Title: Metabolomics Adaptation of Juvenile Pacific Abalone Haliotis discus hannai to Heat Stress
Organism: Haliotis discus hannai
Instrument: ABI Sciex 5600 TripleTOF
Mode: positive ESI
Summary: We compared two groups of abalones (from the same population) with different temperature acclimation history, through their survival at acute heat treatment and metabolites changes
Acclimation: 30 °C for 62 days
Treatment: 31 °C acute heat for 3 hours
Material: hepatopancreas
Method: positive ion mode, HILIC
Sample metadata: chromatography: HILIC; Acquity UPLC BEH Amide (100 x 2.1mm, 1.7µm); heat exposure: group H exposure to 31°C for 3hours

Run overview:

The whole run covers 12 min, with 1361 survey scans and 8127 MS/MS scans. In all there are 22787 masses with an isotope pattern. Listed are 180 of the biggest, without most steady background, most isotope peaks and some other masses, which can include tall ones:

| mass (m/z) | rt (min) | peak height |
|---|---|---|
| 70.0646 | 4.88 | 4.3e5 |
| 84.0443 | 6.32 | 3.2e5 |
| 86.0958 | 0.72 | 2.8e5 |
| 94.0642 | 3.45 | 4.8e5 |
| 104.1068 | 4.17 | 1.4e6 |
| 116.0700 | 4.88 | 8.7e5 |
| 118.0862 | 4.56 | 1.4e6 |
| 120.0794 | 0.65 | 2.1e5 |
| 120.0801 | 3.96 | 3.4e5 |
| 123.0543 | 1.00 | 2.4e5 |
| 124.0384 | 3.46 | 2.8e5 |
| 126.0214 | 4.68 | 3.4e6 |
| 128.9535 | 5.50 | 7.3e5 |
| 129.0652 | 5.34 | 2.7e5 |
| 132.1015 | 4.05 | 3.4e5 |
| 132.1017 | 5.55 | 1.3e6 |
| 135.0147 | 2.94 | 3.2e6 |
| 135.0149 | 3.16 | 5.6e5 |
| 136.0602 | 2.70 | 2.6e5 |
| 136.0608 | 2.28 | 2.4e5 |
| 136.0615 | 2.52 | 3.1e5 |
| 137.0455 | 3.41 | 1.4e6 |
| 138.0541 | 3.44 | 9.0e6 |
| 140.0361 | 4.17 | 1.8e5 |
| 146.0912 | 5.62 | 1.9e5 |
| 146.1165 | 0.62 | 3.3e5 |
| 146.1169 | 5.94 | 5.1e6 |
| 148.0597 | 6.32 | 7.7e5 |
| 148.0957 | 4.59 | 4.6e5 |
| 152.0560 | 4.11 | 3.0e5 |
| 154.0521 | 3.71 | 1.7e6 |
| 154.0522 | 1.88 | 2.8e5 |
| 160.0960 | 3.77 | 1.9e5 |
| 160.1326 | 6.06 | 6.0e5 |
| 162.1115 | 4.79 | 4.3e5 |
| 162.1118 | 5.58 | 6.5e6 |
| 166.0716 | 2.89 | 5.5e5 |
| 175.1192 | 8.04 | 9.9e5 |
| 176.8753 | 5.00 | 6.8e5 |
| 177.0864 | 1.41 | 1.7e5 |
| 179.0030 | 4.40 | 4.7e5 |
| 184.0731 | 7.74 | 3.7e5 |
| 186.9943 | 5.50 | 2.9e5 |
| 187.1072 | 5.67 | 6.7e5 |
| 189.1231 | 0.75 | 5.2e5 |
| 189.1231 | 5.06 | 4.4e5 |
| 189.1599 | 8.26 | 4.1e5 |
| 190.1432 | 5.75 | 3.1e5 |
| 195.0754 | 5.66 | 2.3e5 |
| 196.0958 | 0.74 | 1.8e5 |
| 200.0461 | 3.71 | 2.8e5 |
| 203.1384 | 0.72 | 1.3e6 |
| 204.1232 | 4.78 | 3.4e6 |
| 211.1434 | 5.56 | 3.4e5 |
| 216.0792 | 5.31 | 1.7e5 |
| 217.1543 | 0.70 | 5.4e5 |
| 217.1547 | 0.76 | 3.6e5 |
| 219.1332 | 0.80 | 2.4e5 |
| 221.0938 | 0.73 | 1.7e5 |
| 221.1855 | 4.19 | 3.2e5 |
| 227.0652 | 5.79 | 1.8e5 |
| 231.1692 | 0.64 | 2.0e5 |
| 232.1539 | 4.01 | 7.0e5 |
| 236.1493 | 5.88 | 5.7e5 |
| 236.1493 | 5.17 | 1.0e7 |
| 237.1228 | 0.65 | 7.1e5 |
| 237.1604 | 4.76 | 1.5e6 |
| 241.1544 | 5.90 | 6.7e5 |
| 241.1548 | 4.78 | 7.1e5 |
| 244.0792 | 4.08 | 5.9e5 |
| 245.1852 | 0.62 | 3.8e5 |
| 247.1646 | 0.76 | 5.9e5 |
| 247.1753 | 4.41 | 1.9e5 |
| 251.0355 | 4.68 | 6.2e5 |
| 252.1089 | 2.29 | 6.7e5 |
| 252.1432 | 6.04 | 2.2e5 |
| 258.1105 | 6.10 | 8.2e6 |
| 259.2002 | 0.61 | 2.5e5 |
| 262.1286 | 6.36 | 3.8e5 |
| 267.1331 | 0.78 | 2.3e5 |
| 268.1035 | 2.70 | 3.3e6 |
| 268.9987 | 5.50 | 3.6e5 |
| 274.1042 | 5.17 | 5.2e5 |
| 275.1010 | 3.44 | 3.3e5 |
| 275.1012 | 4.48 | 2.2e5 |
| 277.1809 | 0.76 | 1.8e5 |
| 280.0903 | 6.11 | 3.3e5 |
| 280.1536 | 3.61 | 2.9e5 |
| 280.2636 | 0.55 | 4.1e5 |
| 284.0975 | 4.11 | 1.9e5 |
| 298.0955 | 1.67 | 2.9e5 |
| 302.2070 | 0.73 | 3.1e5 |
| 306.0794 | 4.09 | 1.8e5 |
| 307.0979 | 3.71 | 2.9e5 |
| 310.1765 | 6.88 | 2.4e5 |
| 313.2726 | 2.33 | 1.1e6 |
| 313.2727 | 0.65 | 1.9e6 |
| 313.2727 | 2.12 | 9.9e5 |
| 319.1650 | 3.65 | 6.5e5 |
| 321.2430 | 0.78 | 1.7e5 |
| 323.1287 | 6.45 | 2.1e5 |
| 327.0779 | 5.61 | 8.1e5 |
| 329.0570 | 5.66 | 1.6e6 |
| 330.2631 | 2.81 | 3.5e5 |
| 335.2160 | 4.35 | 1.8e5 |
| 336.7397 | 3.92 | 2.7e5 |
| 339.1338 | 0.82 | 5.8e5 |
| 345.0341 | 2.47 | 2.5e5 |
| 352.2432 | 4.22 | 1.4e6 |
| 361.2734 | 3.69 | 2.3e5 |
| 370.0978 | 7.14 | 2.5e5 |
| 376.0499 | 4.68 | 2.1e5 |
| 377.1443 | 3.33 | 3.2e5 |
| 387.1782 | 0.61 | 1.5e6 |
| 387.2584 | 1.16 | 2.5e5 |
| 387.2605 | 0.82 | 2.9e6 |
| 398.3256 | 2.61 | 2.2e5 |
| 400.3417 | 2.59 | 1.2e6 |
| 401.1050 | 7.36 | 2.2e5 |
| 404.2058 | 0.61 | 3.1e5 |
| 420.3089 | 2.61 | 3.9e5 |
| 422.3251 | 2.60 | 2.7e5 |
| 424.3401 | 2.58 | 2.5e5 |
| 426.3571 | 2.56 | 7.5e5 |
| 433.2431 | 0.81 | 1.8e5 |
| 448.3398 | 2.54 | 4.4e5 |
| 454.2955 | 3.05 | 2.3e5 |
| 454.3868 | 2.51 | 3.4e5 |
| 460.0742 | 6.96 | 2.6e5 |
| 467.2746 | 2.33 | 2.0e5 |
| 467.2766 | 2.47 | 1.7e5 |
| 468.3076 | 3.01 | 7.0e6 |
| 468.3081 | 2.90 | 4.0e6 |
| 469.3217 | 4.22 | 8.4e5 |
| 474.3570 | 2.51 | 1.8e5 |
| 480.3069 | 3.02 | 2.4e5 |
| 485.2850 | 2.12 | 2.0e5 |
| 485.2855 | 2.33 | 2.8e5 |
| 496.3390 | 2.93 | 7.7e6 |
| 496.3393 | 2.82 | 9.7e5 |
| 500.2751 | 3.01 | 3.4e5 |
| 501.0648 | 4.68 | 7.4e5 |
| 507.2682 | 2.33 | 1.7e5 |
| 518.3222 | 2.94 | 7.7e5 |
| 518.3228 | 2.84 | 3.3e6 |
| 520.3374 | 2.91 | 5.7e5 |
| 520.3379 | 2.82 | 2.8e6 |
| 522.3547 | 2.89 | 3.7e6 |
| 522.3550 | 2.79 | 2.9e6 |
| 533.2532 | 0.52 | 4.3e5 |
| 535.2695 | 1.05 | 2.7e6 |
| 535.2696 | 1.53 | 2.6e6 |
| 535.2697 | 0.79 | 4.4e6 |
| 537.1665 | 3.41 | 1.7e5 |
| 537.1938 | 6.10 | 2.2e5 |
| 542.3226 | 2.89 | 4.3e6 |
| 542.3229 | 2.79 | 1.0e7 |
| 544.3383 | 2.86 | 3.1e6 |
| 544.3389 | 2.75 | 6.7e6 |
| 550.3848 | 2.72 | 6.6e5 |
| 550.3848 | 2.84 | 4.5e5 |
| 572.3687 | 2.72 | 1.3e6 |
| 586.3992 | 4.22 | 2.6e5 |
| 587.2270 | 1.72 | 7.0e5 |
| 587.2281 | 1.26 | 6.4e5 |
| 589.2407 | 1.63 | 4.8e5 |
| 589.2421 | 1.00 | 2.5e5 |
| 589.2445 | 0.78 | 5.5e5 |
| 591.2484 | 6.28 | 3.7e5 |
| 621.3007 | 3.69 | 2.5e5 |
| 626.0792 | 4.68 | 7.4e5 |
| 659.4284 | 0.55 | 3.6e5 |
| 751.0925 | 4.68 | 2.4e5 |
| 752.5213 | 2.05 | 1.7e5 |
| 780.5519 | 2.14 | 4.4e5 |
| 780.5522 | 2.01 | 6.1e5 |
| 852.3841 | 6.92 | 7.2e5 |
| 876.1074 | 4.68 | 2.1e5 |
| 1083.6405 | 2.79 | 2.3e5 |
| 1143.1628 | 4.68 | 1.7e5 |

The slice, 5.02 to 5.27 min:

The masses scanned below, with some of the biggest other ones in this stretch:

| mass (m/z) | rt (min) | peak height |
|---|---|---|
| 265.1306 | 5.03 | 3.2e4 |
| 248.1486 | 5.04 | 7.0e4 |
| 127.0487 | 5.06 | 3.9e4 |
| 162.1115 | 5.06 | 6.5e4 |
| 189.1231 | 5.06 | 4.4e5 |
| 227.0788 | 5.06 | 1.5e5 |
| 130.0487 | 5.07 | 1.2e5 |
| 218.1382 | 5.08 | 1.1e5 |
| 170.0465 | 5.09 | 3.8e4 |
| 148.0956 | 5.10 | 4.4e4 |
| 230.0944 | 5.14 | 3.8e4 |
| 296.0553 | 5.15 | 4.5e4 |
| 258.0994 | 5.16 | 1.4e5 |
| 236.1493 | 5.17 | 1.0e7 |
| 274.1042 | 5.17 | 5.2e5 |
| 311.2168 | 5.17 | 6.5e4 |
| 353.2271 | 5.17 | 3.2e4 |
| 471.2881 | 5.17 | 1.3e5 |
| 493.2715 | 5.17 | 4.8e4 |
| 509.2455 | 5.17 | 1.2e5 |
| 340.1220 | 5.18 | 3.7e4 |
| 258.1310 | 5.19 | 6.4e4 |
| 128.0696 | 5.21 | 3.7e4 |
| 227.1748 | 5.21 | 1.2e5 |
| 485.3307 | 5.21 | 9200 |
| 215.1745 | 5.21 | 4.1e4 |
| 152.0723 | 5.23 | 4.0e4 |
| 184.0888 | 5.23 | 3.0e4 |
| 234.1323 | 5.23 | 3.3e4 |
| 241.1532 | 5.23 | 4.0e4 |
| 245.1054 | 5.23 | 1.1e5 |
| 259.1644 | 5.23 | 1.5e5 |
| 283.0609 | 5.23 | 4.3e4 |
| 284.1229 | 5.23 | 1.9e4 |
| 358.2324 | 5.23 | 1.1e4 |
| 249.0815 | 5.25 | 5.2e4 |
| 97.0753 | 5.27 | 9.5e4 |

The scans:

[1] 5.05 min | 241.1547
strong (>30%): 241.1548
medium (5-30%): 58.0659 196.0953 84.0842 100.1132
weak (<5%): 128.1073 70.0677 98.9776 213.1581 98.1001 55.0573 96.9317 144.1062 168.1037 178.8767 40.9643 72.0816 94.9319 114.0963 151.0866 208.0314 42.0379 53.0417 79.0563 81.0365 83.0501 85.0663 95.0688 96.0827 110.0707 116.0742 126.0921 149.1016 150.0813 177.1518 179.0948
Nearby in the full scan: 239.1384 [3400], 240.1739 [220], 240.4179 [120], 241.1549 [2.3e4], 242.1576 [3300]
Ion formula C12H21N2O3+; adduct and structure open. Another ion of the same compound would help confirm this.

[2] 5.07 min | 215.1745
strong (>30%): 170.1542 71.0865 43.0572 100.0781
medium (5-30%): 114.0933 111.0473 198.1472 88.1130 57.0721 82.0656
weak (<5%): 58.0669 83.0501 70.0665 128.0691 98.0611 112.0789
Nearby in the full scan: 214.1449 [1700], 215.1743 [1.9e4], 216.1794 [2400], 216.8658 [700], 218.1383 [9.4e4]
[M+H]+ of C11H22N2O2; a weak lead is N'-pentylhexanediamide, CCCCCNC(=O)CCCCC(N)=O or something close to it. Confidence 0.52.
Chance of each structure for C11H22N2O2 [M+H]+:
  N'-pentylhexanediamide, CCCCCNC(=O)CCCCC(N)=O 0.49
  none of these 0.51
Fragment ions:
  58.0669 C3H8N+ (C8H15NO2 lost)
  70.0665 C4H8N+ (C7H15NO2 lost)
  71.0865 C5H11+ (C6H12N2O2 lost)
  82.0656 C5H8N+ (C6H15NO2 lost)
  83.0501 C5H7O+ (C6H16N2O lost)
  88.1130 C5H14N+ (C6H9NO2 lost)
  100.0781 C5H10NO+ (C6H13NO lost)
  114.0933 C6H12NO+ (C5H11NO lost)
  170.1542 C10H20NO+ (CH3NO lost)

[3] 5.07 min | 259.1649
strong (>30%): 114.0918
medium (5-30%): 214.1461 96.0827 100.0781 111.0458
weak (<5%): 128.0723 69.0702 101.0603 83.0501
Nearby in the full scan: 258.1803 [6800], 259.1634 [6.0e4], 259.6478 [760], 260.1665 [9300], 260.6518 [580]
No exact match. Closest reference: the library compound, CCCC(=O)NCCCCCC(=O)O ([M+H]+ 202.1438), shifted by +57.0215 (+C2H3NO). That gives C12H22N2O4 ([M+H]+). Treat the relationship as a lead only.
Fragment ions:
  69.0702 C5H9+ (C7H14N2O4 lost)
  96.0827 C6H10N+ (C6H13NO4 lost)
  100.0781 C5H10NO+ (C7H13NO3 lost)
  114.0918 C6H12NO+ (C6H11NO3 lost)
  128.0723 C6H10NO2+ (C6H13NO2 lost)

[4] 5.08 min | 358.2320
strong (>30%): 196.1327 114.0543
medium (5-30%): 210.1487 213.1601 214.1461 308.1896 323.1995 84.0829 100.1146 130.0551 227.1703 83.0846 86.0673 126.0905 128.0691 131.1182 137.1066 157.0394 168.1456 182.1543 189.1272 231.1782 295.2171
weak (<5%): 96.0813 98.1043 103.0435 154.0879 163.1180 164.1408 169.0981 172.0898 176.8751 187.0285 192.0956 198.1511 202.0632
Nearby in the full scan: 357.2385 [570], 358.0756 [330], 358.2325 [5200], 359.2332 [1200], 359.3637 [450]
Ion C17H32N3O5+, likely [M+H]+ of C17H31N3O5; structure open. This scan alone may not settle the call. Confidence 0.88.
Fragment ions:
  83.0846 C6H11+
  84.0829 C5H10N+
  96.0813 C6H10N+
  131.1182 C6H15N2O+
  154.0879 C8H12NO2+
  157.0394 C9H5N2O+
  164.1408 C6H18N3O2+ (C11H14O3 lost)
  169.0981 C8H13N2O2+ (C9H19NO3 lost)
  182.1543 C11H20NO+ (C6H12N2O4 lost)
  196.1327 C6H18N3O4+ (C11H14O lost)
  198.1511 C11H20NO2+ (C6H12N2O3 lost)
  210.1487 C12H20NO2+ (C5H12N2O3 lost)
  213.1601 C11H21N2O2+ (C6H11NO3 lost)
  214.1461 C11H20NO3+ (C6H12N2O2 lost)
  231.1782 C16H23O+
  323.1995 C17H27N2O4+ (H2O + NH3 lost)

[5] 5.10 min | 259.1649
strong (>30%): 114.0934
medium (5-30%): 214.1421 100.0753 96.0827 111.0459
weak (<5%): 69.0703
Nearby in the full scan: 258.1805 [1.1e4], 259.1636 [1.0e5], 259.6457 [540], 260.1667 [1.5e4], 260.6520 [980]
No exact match. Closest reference: a known compound, CCCC(=O)NCCCCCC(=O)O ([M+H]+ 202.1438), shifted by +57.0215 (+C2H3NO). That gives C12H22N2O4 ([M+H]+). The scaffold is a hypothesis.
Fragment ions:
  69.0703 C5H9+ (C7H14N2O4 lost)
  96.0827 C6H10N+ (C6H13NO4 lost)
  100.0753 C5H10NO+ (C7H13NO3 lost)
  114.0934 C6H12NO+ (C6H11NO3 lost)

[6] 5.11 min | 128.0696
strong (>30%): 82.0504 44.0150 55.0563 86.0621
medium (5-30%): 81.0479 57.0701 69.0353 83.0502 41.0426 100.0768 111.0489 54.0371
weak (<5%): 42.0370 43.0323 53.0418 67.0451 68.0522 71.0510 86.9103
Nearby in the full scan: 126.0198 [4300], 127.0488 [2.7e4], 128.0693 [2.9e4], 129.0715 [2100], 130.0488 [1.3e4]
Tentative composition C6H10NO2+. This scan alone may not settle the call. Some main peaks are unassigned, so the spectrum may be mixed.

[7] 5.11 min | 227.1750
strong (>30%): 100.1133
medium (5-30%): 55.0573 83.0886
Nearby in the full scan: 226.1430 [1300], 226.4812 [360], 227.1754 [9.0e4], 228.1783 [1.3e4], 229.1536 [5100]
Small ions: 100.1133 C6H14N+. Ranked ion formulas (unconfirmed): C12H23N2O2+ 0.74. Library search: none.

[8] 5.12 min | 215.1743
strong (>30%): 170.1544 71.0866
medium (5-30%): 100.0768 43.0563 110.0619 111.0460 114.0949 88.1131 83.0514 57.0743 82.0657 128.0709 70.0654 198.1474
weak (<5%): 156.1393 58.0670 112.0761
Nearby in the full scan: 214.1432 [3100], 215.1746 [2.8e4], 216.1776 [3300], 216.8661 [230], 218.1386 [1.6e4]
Ion C11H23N2O2+, likely [M+H]+ of C11H22N2O2; structure open. Confidence 0.92.
Chance of each structure for C11H22N2O2 [M+H]+:
  N'-pentylhexanediamide, CCCCCNC(=O)CCCCC(N)=O 0.20
  CCC(C)CNC(=O)CCCCC(N)=O (in silico) 0.07
  N'-(3-methylbutyl)hexanediamide, CC(C)CCNC(=O)CCCCC(N)=O 0.04
  none of these 0.69
Fragment ions:
  58.0670 C3H8N+ (C8H15NO2 lost)
  70.0654 C4H8N+ (C7H15NO2 lost)
  71.0866 C5H11+ (C6H12N2O2 lost)
  82.0657 C5H8N+ (C6H15NO2 lost)
  88.1131 C5H14N+ (C6H9NO2 lost)
  100.0768 C5H10NO+ (C6H13NO lost)
  110.0619 C6H8NO+
  111.0460 C6H7O2+
  128.0709 C6H10NO2+ (C5H13N lost)
  156.1393 C9H18NO+ (C2H5NO lost)
  170.1544 C10H20NO+ (CH3NO lost)

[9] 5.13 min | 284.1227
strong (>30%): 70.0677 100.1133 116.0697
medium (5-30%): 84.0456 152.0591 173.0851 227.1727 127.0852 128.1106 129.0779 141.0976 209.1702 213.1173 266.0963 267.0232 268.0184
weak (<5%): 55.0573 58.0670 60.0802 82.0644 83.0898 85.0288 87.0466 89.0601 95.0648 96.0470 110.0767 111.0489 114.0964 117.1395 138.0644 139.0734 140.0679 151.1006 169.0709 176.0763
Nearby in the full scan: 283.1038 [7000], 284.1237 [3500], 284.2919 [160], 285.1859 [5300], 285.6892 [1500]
Ion formula C12H18N3O5+; adduct and structure open. This scan alone may not settle the call.

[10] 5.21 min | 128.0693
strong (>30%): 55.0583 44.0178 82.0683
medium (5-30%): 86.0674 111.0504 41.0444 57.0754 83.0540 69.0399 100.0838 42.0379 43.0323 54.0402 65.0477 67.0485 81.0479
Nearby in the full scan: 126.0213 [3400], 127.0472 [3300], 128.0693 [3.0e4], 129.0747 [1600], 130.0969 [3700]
Tentative composition C6H10NO2+. Some main peaks are unassigned, so the spectrum may be mixed.

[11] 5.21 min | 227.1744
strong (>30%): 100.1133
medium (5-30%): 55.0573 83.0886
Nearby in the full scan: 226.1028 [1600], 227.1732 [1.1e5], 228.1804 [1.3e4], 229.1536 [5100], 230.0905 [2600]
Ion C12H23N2O2+, likely [M+H]+ of C12H22N2O2; structure open. Confidence 0.81.
Fragment ions:
  100.1133 C6H14N+ (C6H9NO2 lost)

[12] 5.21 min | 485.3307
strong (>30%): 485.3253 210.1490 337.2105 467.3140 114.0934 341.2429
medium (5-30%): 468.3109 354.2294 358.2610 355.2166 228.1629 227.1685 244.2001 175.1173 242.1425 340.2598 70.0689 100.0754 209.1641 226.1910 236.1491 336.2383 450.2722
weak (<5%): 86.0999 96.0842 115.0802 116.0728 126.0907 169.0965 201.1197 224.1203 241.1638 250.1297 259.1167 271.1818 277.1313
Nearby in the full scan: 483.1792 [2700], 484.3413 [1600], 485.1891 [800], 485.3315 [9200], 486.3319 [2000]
Precursor loses NH3 to 468.3109. Small ions: 116.0728 C5H10NO2+, 114.0934 C6H12NO+. No formula scored well. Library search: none.

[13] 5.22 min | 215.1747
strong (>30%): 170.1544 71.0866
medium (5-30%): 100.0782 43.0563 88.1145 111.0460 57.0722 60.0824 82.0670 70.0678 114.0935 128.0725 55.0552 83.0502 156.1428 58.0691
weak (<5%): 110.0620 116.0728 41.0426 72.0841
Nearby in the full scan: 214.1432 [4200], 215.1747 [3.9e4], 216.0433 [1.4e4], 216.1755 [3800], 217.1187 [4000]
[M+H]+ of C11H22N2O2; a weak lead is N'-pentylhexanediamide, CCCCCNC(=O)CCCCC(N)=O or something close to it. Confidence 0.52. Class: Fatty Acyls.
Chance of each structure for C11H22N2O2 [M+H]+:
  N'-pentylhexanediamide, CCCCCNC(=O)CCCCC(N)=O 0.49
  none of these 0.51
Fragment ions:
  55.0552 C4H7+ (C7H16N2O2 lost)
  60.0824 C3H10N+ (C8H13NO2 lost)
  71.0866 C5H11+ (C6H12N2O2 lost)
  82.0670 C5H8N+ (C6H15NO2 lost)
  83.0502 C5H7O+ (C6H16N2O lost)
  110.0620 C6H8NO+
  111.0460 C6H7O2+
  114.0935 C6H12NO+ (C5H11NO lost)
  116.0728 C5H10NO2+ (C6H13N lost)
  128.0725 C6H10NO2+ (C5H13N lost)
  170.1544 C10H20NO+ (CH3NO lost)

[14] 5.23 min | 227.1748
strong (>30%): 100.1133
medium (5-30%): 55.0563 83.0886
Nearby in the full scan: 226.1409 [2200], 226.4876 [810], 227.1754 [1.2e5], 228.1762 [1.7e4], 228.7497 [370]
Small ions: 100.1133 C6H14N+. Ranked ion formulas (unconfirmed): C12H23N2O2+ 0.34. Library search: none.

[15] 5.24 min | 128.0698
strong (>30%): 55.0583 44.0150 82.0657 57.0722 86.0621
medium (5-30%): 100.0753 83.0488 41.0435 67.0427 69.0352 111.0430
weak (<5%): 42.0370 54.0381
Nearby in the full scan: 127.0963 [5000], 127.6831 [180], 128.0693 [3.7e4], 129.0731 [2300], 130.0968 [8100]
Ion C6H10NO2+, likely [M+H]+ of C6H9NO2; structure open. Confidence 0.75.
Fragment ions:
  44.0150 CH2NO+ (C5H8O lost)
  69.0352 C4H5O+ (C2H5NO lost)
  82.0657 C5H8N+ (CH2O2 lost)
  83.0488 C5H7O+ (CH3NO lost)
  86.0621 C4H8NO+ (C2H2O lost)
  100.0753 C5H10NO+ (CO lost)

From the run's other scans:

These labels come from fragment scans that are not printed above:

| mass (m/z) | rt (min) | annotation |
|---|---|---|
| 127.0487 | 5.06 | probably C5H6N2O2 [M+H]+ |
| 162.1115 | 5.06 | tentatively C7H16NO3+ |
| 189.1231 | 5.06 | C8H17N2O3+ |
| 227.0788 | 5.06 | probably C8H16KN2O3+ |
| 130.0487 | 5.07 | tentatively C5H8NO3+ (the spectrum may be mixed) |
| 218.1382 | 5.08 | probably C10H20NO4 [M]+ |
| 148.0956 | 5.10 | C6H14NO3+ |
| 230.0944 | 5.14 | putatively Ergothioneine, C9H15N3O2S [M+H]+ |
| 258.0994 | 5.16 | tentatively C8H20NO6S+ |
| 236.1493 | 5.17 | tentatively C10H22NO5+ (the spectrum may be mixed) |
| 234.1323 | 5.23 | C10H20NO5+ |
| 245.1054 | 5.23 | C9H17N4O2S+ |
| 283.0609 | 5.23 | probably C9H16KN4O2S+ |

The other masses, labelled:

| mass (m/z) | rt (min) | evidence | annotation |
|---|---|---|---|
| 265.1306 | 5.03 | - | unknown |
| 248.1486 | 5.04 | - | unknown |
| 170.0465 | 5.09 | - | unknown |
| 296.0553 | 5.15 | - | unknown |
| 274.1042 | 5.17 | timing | probably [M+K]+ of the molecule that gives 236.1493 (tentatively C10H21NO5) |
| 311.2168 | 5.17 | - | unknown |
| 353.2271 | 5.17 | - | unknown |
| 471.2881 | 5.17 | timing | probably [2M+H]+ of the molecule that gives 236.1493 (tentatively C10H21NO5) |
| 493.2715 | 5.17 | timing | probably [2M+Na]+ of the molecule that gives 236.1493 (tentatively C10H21NO5) |
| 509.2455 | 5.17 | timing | probably [2M+K]+ of the molecule that gives 236.1493 (tentatively C10H21NO5) |
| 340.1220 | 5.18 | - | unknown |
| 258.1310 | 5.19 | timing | probably [M+Na]+ of the molecule that gives 236.1493 (tentatively C10H21NO5) |
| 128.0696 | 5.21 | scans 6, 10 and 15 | probably C6H9NO2 [M+H]+ |
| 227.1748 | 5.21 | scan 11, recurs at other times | probably C12H22N2O2 [M+H]+ (perhaps background, or a peak's tail) |
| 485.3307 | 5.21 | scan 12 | unknown |
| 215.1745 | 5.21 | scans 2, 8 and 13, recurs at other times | tentatively N'-pentylhexanediamide or an isomer, C11H22N2O2 [M+H]+ (perhaps background, or a peak's tail) |
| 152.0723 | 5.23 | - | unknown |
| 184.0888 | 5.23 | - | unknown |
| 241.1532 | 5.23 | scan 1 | probably C12H21N2O3+ |
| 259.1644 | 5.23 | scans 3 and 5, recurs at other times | probably C12H22N2O4 [M+H]+ (perhaps background, or a peak's tail) |
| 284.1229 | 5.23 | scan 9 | probably C12H18N3O5+ |
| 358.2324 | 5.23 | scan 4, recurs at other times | probably C17H31N3O5 [M+H]+ (perhaps background, or a peak's tail) |
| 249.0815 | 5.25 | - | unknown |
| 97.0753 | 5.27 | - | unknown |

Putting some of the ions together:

- At 5.17 min, 6 masses probably come from one molecule, C10H21NO5: 236.1493 [M+H]+, 258.1310 [M+Na]+, 274.1042 [M+K]+, 471.2881 [2M+H]+, 493.2715 [2M+Na]+ and 509.2455 [2M+K]+.